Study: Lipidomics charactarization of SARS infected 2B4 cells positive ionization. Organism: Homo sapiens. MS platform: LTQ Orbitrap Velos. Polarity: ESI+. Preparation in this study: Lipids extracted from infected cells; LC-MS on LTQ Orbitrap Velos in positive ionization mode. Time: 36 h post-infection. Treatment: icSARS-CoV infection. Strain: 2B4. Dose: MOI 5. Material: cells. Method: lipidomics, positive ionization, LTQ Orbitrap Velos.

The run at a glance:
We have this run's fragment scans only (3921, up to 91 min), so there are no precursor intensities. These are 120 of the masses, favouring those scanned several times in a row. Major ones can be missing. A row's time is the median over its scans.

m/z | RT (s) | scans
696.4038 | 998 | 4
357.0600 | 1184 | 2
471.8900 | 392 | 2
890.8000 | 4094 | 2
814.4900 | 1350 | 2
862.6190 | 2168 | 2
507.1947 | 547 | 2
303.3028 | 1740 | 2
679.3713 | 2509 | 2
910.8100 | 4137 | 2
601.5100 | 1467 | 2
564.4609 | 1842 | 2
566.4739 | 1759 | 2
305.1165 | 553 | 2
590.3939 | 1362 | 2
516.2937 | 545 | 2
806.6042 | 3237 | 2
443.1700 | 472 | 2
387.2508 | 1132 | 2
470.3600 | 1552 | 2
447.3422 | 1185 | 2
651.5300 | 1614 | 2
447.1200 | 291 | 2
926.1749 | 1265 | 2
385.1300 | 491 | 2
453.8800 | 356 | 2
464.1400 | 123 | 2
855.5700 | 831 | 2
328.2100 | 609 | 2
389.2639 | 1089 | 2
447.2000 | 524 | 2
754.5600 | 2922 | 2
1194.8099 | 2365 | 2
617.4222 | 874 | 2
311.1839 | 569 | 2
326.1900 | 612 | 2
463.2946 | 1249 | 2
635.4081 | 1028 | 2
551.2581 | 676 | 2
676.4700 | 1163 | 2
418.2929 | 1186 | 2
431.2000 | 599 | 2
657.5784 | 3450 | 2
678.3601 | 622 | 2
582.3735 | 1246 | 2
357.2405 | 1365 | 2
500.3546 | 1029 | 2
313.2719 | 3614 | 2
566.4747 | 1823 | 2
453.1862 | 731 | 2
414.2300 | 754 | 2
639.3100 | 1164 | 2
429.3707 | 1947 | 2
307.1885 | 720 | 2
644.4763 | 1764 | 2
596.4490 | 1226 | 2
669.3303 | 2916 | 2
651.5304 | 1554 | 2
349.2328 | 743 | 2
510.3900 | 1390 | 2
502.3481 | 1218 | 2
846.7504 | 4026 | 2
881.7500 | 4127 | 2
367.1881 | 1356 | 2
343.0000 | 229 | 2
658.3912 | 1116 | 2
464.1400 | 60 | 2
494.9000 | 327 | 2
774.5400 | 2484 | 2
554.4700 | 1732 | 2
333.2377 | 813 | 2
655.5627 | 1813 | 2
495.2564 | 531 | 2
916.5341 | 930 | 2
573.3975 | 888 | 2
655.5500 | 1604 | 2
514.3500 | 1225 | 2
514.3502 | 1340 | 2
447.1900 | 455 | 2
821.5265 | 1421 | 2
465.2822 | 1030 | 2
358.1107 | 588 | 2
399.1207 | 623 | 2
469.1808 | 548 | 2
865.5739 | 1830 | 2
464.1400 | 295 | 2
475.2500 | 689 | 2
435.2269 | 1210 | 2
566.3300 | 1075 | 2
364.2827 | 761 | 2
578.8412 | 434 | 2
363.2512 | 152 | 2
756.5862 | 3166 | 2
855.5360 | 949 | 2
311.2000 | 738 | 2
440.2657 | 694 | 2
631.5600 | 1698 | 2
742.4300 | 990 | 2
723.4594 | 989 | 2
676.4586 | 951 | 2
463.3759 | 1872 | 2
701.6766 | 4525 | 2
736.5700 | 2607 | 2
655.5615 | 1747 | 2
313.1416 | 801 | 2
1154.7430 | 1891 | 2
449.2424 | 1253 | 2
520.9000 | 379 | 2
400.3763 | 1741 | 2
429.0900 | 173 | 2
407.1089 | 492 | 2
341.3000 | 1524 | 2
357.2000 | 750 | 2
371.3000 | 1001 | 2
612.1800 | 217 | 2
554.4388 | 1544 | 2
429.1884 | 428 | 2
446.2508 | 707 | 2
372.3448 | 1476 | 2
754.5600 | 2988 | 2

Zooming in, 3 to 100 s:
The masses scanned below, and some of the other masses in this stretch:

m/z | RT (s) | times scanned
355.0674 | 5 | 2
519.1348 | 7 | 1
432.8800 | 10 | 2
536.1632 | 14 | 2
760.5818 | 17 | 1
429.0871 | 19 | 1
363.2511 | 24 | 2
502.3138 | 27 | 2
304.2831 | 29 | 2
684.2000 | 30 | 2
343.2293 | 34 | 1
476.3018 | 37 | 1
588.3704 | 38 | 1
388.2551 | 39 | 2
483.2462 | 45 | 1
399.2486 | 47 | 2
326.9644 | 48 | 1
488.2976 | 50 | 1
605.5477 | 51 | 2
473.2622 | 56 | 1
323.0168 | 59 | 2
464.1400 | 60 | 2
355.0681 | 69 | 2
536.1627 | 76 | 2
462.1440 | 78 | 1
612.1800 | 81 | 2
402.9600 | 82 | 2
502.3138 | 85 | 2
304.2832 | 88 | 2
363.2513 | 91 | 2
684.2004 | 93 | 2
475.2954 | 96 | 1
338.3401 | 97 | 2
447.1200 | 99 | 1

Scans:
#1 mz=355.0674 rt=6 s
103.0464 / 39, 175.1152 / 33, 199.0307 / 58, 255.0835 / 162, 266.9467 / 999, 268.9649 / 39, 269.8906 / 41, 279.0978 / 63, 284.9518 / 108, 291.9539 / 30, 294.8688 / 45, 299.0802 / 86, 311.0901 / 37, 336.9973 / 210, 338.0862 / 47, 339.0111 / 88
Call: Reads as siloxane background ion. A better scan would help confirm this.

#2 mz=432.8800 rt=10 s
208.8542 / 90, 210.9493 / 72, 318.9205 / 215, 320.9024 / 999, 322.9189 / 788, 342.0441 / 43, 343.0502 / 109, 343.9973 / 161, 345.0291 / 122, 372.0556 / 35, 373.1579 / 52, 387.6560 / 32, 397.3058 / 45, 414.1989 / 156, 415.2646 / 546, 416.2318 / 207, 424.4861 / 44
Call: Reads as inorganic or metal-containing ion. A better scan would help confirm this.

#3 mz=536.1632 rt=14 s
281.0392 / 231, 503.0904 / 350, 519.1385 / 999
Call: Reads as siloxane background ion. A better scan would help confirm this.

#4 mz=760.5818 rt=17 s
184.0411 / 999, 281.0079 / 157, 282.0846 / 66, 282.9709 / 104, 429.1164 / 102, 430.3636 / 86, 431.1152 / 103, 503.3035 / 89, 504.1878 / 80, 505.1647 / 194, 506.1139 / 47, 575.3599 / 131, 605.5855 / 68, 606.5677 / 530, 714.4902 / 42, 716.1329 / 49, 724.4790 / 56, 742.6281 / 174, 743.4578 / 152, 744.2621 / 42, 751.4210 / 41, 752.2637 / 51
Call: Tentative composition C42H83NO8P+. A better scan would help confirm this.

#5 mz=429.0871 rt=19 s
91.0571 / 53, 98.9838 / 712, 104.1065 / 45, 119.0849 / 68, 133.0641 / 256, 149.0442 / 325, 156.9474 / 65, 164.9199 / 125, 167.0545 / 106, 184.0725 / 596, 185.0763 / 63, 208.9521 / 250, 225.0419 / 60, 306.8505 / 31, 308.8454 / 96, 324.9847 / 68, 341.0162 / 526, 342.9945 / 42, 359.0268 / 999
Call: Reads as siloxane background ion.

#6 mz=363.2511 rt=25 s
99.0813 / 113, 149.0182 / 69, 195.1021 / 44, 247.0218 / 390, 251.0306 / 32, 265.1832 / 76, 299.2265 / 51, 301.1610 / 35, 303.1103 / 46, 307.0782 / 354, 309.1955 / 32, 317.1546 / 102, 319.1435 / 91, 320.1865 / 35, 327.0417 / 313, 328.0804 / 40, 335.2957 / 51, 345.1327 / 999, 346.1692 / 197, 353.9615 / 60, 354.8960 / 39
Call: Tentative composition C22H35O4+. A better scan would help confirm this. Much of the strong signal is not assigned to this ion.

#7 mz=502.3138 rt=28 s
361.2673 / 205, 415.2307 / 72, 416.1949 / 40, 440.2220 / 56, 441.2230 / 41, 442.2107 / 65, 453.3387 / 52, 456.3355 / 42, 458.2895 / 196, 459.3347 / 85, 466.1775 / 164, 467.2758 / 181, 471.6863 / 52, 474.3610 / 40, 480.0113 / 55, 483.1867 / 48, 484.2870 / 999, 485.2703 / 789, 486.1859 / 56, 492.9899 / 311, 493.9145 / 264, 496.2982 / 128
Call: Tentative composition C29H44NO6+. A better scan would help confirm this. Much of the strong signal is not assigned to this ion.

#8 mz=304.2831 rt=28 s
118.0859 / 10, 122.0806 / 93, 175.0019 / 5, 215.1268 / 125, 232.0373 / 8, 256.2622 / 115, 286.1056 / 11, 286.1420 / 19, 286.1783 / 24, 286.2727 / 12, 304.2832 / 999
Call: The ion is C17H38NO3+.
Assigned peaks: 118.0859 C5H12NO2+ loss of C12H26O; 122.0806 C4H12NO3+ loss of C13H26; 256.2622 C16H34NO+ loss of CH4O2; 286.2727 C17H36NO2+ loss of H2O; 304.2832 C17H38NO3+ precursor

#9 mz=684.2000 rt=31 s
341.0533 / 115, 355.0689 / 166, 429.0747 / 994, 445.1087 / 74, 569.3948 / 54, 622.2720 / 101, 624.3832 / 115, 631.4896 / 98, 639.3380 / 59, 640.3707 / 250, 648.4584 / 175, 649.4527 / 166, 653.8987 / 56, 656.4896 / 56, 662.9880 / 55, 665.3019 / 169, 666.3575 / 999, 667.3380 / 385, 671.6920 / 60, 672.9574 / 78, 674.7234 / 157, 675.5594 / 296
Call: Reads as siloxane background ion. A better scan would help confirm this.

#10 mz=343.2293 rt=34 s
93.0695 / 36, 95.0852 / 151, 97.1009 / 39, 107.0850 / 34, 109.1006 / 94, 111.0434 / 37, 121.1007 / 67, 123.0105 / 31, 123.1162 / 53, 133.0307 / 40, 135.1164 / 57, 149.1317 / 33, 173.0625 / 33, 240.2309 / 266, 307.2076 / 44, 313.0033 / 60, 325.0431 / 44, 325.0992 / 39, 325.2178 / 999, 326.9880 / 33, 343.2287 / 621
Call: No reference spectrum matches. Candidate ion formulas, none certain: C19H35O3S+, score 0.10. Fragments with one fitting formula: 135.1164 C10H15+, 123.1162 C9H15+, 121.1007 C9H13+, 109.1006 C8H13+, 95.0852 C7H11+.

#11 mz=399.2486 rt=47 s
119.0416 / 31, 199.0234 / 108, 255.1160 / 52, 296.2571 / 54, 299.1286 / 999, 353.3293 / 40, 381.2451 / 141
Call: Tentative composition C18H40O7P+. A better scan would help confirm this. Much of the strong signal is not assigned to this ion.

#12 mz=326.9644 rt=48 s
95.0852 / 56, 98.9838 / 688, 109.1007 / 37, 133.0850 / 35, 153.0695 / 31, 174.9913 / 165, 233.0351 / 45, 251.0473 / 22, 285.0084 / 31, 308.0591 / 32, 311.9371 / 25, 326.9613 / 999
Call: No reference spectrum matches. No formula scored well. Fragments with one fitting formula: 109.1007 C8H13+, 95.0852 C7H11+.

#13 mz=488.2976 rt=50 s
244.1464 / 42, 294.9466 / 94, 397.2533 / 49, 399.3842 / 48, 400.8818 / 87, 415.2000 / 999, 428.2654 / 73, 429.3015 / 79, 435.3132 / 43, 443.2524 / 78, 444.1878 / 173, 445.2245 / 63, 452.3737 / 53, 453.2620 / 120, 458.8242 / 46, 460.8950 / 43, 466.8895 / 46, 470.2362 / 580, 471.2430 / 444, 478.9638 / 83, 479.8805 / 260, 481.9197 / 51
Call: Tentative composition C28H42NO6+. A better scan would help confirm this. Much of the strong signal is not assigned to this ion.

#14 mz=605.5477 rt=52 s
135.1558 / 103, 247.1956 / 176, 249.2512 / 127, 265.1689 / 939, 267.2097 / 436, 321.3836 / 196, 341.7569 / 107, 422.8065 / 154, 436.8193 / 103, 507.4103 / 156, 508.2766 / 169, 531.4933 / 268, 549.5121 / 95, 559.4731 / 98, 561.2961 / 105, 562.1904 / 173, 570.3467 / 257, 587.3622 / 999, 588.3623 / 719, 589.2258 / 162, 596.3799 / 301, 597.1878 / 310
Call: The ion is C39H73O4+. A better scan would help confirm this. Much of the strong signal is not assigned to this ion.

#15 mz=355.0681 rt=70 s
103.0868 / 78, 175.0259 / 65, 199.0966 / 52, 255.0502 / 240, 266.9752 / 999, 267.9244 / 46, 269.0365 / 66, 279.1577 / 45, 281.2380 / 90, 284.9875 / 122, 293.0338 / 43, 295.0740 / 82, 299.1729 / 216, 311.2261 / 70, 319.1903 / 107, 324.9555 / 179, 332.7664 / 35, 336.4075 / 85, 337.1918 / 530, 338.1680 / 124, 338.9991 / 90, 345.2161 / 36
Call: Reads as siloxane background ion. A better scan would help confirm this.

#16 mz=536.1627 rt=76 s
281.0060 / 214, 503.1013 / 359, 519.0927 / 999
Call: Reads as siloxane background ion. A better scan would help confirm this.

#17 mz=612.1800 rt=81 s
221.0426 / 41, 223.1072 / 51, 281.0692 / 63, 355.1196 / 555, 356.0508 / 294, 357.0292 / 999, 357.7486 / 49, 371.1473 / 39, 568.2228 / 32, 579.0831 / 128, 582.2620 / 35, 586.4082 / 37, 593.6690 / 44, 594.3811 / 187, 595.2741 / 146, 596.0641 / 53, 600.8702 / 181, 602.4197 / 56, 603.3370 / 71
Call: Reads as siloxane background ion. A better scan would help confirm this.

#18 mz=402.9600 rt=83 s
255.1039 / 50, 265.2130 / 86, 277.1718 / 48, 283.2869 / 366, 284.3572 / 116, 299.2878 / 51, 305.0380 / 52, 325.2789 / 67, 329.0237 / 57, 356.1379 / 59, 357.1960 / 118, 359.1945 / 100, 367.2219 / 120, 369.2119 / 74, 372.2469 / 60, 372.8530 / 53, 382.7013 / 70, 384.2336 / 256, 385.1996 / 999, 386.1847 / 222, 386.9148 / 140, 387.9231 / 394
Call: Reads as inorganic or metal-containing ion. A better scan would help confirm this.

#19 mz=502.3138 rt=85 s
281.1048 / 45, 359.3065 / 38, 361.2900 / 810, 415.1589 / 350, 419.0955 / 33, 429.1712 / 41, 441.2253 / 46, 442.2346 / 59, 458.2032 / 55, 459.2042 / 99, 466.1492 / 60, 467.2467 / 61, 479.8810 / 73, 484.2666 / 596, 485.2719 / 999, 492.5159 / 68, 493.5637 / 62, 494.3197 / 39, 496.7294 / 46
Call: Tentative composition C29H44NO6+. A better scan would help confirm this. Much of the strong signal is not assigned to this ion.

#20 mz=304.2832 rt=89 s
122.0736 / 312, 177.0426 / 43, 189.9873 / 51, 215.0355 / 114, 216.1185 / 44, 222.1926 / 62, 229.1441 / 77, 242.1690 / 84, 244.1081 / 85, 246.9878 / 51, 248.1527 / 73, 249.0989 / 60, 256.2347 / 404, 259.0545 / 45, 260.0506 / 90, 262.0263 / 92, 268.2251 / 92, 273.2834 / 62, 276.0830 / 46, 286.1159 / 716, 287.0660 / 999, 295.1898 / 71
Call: The ion is C17H38NO3+. A better scan would help confirm this. Much of the strong signal is not assigned to this ion.

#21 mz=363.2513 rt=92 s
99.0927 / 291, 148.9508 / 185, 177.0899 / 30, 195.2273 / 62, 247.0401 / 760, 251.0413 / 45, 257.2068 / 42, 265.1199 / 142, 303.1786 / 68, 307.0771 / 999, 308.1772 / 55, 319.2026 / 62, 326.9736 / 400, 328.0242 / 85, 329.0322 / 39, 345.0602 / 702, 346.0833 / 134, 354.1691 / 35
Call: Tentative composition C22H35O4+. A better scan would help confirm this. Much of the strong signal is not assigned to this ion.

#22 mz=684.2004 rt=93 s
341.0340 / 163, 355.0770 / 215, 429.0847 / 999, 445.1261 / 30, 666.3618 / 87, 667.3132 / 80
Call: Reads as siloxane background ion. A better scan would help confirm this.

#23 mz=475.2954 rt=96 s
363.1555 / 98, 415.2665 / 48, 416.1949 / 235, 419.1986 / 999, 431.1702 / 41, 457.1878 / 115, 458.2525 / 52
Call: Tentative composition C28H44O4P+. A better scan would help confirm this. Much of the strong signal is not assigned to this ion.

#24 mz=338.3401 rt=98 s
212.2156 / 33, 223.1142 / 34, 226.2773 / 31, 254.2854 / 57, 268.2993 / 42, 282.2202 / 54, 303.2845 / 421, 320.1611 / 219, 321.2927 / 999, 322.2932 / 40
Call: The ion is C22H44NO+. A better scan would help confirm this. Much of the strong signal is not assigned to this ion.

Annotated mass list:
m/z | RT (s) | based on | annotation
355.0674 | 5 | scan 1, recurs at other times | probably a siloxane background ion (perhaps background, or a peak's tail)
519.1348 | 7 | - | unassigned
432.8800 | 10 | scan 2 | probably an inorganic or metal-containing ion
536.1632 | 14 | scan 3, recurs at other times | probably a siloxane background ion (perhaps background, or a peak's tail)
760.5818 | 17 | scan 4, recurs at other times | tentatively C42H83NO8P+ (perhaps background, or a peak's tail)
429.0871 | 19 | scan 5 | probably a siloxane background ion
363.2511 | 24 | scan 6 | tentatively C22H35O4+ (the spectrum may be mixed)
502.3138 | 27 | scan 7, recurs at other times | tentatively C29H44NO6+ (the spectrum may be mixed) (perhaps background, or a peak's tail)
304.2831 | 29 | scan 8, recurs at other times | C17H38NO3+ (perhaps background, or a peak's tail)
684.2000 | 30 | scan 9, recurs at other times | probably a siloxane background ion (perhaps background, or a peak's tail)
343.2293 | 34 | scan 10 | unassigned
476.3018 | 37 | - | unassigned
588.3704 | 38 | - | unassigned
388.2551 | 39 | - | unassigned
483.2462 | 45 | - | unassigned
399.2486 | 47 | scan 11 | tentatively C18H40O7P+ (the spectrum may be mixed)
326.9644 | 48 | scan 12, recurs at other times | unassigned (perhaps background, or a peak's tail)
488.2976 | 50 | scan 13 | tentatively C28H42NO6+ (the spectrum may be mixed)
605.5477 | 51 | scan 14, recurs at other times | probably C39H73O4+ (the spectrum may be mixed) (perhaps background, or a peak's tail)
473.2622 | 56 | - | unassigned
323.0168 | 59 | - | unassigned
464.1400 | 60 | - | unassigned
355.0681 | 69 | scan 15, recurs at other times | probably a siloxane background ion (perhaps background, or a peak's tail)
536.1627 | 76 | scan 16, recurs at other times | probably a siloxane background ion (perhaps background, or a peak's tail)
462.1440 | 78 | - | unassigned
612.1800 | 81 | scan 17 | probably a siloxane background ion
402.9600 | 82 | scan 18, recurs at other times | probably an inorganic or metal-containing ion (perhaps background, or a peak's tail)
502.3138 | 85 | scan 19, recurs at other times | tentatively C29H44NO6+ (the spectrum may be mixed) (perhaps background, or a peak's tail)
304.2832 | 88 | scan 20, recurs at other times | probably C17H38NO3+ (the spectrum may be mixed) (perhaps background, or a peak's tail)
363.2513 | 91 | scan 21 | tentatively C22H35O4+ (the spectrum may be mixed)
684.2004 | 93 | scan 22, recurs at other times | probably a siloxane background ion (perhaps background, or a peak's tail)
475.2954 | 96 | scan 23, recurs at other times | tentatively C28H44O4P+ (the spectrum may be mixed) (perhaps background, or a peak's tail)
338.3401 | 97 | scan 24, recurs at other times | probably C22H44NO+ (the spectrum may be mixed) (perhaps background, or a peak's tail)
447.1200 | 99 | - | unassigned